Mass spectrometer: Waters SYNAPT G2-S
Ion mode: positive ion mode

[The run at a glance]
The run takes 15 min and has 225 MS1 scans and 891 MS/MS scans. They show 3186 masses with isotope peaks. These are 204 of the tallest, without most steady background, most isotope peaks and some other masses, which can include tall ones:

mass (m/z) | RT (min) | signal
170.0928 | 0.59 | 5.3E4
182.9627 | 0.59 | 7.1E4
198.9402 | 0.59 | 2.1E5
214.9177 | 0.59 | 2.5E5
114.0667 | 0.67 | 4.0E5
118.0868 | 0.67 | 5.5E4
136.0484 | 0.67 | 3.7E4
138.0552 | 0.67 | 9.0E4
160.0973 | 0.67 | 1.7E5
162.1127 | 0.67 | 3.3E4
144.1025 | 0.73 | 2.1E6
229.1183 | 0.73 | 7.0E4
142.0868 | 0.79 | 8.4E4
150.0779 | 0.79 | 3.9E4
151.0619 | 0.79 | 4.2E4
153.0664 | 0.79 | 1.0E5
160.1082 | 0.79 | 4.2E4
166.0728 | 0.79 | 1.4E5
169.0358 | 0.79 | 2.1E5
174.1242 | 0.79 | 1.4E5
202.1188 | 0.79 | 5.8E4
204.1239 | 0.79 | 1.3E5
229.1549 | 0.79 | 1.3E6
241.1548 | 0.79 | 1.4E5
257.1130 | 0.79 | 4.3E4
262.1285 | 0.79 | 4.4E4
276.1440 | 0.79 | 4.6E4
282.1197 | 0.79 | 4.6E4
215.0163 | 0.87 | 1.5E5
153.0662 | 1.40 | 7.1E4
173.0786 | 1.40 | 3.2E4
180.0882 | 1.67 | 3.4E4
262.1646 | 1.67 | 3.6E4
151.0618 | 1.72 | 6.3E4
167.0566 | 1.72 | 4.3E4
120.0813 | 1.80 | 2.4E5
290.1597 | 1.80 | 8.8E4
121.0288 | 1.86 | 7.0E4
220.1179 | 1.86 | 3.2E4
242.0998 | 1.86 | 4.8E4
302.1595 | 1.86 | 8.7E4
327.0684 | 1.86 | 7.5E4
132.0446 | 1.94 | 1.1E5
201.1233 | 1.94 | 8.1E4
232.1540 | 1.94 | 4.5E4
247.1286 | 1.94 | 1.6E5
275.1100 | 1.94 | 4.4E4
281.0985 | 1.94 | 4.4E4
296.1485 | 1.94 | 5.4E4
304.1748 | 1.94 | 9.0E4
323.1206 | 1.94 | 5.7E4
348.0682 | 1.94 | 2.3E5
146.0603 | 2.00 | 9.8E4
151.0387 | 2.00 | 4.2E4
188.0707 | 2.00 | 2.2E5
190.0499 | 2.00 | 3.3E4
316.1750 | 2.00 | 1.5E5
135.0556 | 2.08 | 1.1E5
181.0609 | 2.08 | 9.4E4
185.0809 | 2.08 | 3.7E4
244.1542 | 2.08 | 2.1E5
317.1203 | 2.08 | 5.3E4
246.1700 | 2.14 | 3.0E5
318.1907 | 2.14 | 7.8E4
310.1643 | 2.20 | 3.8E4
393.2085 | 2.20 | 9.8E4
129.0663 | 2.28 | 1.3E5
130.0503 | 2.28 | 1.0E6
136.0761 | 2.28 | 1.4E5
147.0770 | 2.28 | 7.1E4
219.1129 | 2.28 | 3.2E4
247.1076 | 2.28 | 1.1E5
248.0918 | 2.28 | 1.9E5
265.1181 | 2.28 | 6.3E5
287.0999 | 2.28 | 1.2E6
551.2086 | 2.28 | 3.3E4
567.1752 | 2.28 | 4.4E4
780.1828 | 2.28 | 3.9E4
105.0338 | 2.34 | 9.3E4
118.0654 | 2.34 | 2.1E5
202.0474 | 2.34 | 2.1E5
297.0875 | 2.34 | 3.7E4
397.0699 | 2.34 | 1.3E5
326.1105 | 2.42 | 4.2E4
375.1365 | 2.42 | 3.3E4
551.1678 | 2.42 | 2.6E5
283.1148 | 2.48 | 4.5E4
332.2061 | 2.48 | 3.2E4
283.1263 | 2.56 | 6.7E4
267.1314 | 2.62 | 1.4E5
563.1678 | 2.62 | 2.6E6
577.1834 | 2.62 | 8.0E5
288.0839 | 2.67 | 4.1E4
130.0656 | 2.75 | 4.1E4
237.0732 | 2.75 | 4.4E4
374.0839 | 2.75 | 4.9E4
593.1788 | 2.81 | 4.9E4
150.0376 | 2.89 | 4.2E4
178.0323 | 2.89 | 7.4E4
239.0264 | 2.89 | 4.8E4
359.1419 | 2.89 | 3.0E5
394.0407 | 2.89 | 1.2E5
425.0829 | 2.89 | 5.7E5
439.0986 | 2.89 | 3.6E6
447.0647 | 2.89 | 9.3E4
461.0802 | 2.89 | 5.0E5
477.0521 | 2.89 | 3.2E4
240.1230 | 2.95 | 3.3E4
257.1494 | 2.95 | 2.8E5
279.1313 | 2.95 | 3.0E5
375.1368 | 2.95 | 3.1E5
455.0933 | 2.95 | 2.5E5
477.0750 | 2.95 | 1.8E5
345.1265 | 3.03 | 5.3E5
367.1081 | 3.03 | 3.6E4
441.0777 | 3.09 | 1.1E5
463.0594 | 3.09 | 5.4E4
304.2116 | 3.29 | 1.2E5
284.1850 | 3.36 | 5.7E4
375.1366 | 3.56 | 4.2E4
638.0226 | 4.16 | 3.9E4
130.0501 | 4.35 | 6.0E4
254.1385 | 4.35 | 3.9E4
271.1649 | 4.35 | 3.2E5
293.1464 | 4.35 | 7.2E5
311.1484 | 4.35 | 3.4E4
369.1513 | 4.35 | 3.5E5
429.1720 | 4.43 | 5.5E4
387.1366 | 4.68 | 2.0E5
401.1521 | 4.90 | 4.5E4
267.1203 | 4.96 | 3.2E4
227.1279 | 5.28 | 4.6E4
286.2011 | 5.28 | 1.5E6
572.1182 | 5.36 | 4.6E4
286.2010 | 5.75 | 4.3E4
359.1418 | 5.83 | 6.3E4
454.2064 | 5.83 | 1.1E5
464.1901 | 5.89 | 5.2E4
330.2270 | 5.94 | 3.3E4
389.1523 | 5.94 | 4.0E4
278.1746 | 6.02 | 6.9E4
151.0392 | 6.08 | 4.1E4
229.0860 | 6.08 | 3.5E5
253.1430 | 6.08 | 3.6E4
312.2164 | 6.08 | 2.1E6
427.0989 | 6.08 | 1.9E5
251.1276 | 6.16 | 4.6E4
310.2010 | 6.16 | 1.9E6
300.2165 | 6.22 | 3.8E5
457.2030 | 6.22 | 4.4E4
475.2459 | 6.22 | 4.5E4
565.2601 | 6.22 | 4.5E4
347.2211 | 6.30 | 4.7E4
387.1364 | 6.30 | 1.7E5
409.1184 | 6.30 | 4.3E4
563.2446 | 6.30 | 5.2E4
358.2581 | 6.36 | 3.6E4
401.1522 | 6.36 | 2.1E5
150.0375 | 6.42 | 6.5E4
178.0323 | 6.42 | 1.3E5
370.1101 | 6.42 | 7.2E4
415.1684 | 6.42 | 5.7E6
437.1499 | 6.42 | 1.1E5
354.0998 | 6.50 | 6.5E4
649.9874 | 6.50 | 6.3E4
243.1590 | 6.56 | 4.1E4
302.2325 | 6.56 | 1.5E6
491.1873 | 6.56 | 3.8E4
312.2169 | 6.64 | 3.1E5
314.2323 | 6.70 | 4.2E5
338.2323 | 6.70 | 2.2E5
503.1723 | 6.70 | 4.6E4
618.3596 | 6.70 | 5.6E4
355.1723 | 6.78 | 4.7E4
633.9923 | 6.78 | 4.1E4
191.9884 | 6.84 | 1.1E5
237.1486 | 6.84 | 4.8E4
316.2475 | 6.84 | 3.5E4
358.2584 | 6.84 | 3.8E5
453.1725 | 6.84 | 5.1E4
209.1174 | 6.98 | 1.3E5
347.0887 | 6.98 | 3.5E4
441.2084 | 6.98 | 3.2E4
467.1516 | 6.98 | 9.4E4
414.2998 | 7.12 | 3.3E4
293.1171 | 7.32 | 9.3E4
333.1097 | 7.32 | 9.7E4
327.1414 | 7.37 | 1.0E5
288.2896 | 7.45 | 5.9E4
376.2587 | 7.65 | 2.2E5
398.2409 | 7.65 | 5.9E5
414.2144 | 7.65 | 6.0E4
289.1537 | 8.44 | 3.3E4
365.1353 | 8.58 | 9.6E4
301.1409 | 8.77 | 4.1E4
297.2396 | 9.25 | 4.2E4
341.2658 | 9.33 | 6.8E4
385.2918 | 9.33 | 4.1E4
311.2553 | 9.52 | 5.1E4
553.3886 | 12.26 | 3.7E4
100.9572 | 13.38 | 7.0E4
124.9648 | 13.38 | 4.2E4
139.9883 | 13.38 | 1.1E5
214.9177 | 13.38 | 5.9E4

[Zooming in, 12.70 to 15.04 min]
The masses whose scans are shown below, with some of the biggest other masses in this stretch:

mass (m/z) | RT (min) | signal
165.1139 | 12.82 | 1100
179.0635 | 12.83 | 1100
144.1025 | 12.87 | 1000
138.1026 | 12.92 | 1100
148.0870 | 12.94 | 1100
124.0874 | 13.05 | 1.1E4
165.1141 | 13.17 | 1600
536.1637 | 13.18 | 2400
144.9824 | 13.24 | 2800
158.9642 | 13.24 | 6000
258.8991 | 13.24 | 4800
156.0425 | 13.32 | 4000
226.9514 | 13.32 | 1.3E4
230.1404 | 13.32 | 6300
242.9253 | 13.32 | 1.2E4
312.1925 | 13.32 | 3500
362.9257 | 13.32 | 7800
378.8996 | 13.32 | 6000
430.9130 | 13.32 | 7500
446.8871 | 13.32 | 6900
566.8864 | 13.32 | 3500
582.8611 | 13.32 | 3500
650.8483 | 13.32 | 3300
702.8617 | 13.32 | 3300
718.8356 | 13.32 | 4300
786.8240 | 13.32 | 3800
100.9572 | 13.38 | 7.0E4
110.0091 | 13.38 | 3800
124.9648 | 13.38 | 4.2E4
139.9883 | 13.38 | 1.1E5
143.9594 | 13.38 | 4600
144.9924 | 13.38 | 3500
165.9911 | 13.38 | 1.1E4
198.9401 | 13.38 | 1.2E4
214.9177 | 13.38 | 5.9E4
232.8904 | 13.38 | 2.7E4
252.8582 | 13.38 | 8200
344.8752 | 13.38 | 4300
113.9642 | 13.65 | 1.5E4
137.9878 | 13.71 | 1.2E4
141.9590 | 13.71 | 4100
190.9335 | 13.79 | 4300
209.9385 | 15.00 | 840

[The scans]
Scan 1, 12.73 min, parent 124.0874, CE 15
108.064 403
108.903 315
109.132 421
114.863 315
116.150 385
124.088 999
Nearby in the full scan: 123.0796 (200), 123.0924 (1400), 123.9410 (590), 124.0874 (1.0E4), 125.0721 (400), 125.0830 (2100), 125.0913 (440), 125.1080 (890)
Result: Composition C6H10N3+; not identified further. A better scan would help confirm this. Some main peaks are unassigned, so the spectrum may be mixed.

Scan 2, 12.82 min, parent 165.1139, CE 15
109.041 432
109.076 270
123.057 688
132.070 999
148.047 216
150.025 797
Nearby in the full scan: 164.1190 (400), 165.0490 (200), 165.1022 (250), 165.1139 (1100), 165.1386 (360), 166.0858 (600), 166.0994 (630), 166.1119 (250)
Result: Tentative composition C8H13N4+. A better scan would help confirm this. Some main peaks are unassigned, so the spectrum may be mixed. The spectrum may be mixed.

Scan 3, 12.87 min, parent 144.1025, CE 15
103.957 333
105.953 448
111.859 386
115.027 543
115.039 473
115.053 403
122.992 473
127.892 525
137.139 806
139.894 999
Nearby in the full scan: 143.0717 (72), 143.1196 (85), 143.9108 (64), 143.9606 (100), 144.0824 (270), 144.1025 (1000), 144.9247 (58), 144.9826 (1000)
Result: Tentative composition C7H14NO2+. A better scan would help confirm this. Some main peaks are unassigned, so the spectrum may be mixed. The spectrum may be mixed.

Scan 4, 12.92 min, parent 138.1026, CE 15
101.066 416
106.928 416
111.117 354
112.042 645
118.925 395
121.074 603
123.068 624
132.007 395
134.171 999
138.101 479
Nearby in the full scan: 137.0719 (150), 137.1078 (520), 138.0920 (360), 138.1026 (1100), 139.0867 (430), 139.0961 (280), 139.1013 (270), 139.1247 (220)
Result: Composition C7H12N3+; not identified further. A better scan would help confirm this. Some main peaks are unassigned, so the spectrum may be mixed. The spectrum may be mixed.

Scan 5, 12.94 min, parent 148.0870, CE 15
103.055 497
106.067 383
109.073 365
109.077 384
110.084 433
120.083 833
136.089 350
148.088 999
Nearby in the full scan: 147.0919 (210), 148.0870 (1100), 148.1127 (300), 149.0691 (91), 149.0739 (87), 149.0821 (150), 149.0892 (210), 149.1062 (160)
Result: Tentative composition C8H10N3+. A better scan would help confirm this.

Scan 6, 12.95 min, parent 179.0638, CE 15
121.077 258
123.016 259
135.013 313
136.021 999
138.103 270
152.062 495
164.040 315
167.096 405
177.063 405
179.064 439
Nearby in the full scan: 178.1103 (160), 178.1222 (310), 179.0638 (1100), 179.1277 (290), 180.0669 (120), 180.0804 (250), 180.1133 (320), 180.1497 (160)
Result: Composition C9H11N2S+; not identified further. A better scan would help confirm this. The spectrum may be mixed.

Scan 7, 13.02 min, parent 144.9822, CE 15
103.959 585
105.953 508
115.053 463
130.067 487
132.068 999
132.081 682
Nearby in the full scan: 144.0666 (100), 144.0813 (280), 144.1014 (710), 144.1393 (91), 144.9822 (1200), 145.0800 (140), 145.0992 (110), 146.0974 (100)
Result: Tentative composition C5H2N2NaS+. A better scan would help confirm this. Some main peaks are unassigned, so the spectrum may be mixed.

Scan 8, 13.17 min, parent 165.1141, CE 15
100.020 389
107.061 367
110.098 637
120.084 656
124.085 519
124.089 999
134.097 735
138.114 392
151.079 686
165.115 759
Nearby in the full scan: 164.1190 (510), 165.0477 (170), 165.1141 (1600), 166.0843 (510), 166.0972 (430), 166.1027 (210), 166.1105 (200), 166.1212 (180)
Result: Tentative composition C8H13N4+. A better scan would help confirm this. Some main peaks are unassigned, so the spectrum may be mixed. The spectrum may be mixed.

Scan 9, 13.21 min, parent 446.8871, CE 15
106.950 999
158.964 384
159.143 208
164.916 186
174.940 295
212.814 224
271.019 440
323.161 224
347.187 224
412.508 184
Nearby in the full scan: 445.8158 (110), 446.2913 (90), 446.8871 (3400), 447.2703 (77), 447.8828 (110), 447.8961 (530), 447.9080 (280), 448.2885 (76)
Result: Reads as inorganic or metal-containing ion. A better scan would help confirm this.

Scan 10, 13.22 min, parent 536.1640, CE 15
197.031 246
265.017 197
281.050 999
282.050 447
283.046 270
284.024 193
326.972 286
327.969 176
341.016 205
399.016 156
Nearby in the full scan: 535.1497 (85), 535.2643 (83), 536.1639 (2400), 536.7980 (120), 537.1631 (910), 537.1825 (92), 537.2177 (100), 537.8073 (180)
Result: Reads as siloxane background ion. A better scan would help confirm this.

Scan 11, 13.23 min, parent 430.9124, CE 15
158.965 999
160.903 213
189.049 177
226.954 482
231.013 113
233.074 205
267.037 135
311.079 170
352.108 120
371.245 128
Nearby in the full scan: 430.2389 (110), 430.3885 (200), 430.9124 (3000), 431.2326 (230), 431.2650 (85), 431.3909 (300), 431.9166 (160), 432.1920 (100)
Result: Reads as salt cluster ion. A better scan would help confirm this.

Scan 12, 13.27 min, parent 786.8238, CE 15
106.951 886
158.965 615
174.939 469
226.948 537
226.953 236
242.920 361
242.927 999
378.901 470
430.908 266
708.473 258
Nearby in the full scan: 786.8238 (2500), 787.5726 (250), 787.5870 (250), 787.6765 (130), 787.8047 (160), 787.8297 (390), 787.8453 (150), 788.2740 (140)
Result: Likely salt cluster ion: C11H7O18F6Na9K+. A better scan would help confirm this.

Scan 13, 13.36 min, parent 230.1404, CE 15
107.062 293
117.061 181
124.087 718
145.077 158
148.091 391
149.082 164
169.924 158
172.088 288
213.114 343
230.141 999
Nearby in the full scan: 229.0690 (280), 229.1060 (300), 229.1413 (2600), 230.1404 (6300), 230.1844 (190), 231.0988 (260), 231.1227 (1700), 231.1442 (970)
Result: Tentative composition C12H16N5+. This ion alone may not settle the call.
Annotated peaks:
230.141 precursor
213.114 C12H13N4+ loss of NH3
172.088 C10H10N3+ loss of C2H6N2
149.082 C7H9N4+ loss of C5H7N
145.077 C9H9N2+ loss of C3H7N3
124.087 C6H10N3+
107.062 C6H7N2+

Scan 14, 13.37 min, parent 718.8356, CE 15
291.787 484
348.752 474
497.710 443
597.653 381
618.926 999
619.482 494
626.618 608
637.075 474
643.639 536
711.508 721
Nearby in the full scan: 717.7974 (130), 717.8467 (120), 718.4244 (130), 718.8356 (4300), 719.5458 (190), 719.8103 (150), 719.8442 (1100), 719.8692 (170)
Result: Likely salt cluster ion: C10H10O20Na10K+. A better scan would help confirm this.

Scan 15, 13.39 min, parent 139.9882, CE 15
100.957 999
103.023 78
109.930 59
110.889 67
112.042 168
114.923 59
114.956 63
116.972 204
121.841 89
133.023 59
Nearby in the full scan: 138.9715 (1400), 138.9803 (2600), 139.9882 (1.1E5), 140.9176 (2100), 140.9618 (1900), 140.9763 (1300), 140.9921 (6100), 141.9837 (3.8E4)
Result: Reads as inorganic or metal-containing ion. A better scan would help confirm this.

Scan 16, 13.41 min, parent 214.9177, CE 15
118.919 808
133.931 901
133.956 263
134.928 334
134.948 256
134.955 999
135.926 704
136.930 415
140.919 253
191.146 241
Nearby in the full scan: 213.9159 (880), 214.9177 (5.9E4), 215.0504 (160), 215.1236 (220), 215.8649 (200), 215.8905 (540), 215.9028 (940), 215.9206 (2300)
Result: Reads as inorganic or metal-containing ion. A better scan would help confirm this.

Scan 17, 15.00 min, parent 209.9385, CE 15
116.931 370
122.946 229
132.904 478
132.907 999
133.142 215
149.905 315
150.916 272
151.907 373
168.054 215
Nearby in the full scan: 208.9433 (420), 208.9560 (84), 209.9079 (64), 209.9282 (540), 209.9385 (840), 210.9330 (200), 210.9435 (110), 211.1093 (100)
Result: Reads as inorganic or metal-containing ion. A better scan would help confirm this. The spectrum may be mixed.

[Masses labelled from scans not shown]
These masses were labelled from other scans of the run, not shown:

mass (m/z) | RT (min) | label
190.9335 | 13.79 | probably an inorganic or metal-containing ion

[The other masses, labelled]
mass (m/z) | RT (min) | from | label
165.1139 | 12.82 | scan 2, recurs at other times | tentatively C8H13N4+ (the spectrum may be mixed) (perhaps background, or a peak's tail)
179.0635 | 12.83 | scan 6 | probably C9H11N2S+ (the spectrum may be mixed)
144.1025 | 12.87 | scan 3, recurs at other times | tentatively C7H14NO2+ (the spectrum may be mixed) (perhaps background, or a peak's tail)
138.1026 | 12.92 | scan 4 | probably C7H12N3+ (the spectrum may be mixed)
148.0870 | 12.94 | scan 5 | tentatively C8H10N3+
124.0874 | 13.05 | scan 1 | probably C6H10N3+ (the spectrum may be mixed)
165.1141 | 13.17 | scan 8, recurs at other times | tentatively C8H13N4+ (the spectrum may be mixed) (perhaps background, or a peak's tail)
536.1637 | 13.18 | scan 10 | probably a siloxane background ion
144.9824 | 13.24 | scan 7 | tentatively C5H2N2NaS+ (the spectrum may be mixed)
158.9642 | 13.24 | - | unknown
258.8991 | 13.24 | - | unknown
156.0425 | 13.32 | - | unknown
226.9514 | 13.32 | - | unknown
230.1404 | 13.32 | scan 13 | tentatively C12H16N5+
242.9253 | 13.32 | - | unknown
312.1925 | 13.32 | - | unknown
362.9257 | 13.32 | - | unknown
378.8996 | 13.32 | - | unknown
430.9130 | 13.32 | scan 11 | probably a salt cluster ion
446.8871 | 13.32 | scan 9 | probably an inorganic or metal-containing ion
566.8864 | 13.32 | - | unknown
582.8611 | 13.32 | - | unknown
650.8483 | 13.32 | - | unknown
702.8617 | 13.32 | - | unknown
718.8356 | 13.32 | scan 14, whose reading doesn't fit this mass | unknown
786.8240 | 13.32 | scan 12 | probably a salt cluster ion
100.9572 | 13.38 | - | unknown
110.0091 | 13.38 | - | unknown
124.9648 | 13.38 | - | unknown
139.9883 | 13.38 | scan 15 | probably an inorganic or metal-containing ion
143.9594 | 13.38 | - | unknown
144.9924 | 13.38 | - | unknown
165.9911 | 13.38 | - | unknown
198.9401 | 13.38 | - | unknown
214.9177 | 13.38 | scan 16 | probably an inorganic or metal-containing ion
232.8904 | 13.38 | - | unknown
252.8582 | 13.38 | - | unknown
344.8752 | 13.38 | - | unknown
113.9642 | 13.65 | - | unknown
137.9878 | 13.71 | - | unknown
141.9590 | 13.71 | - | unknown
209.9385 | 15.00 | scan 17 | probably an inorganic or metal-containing ion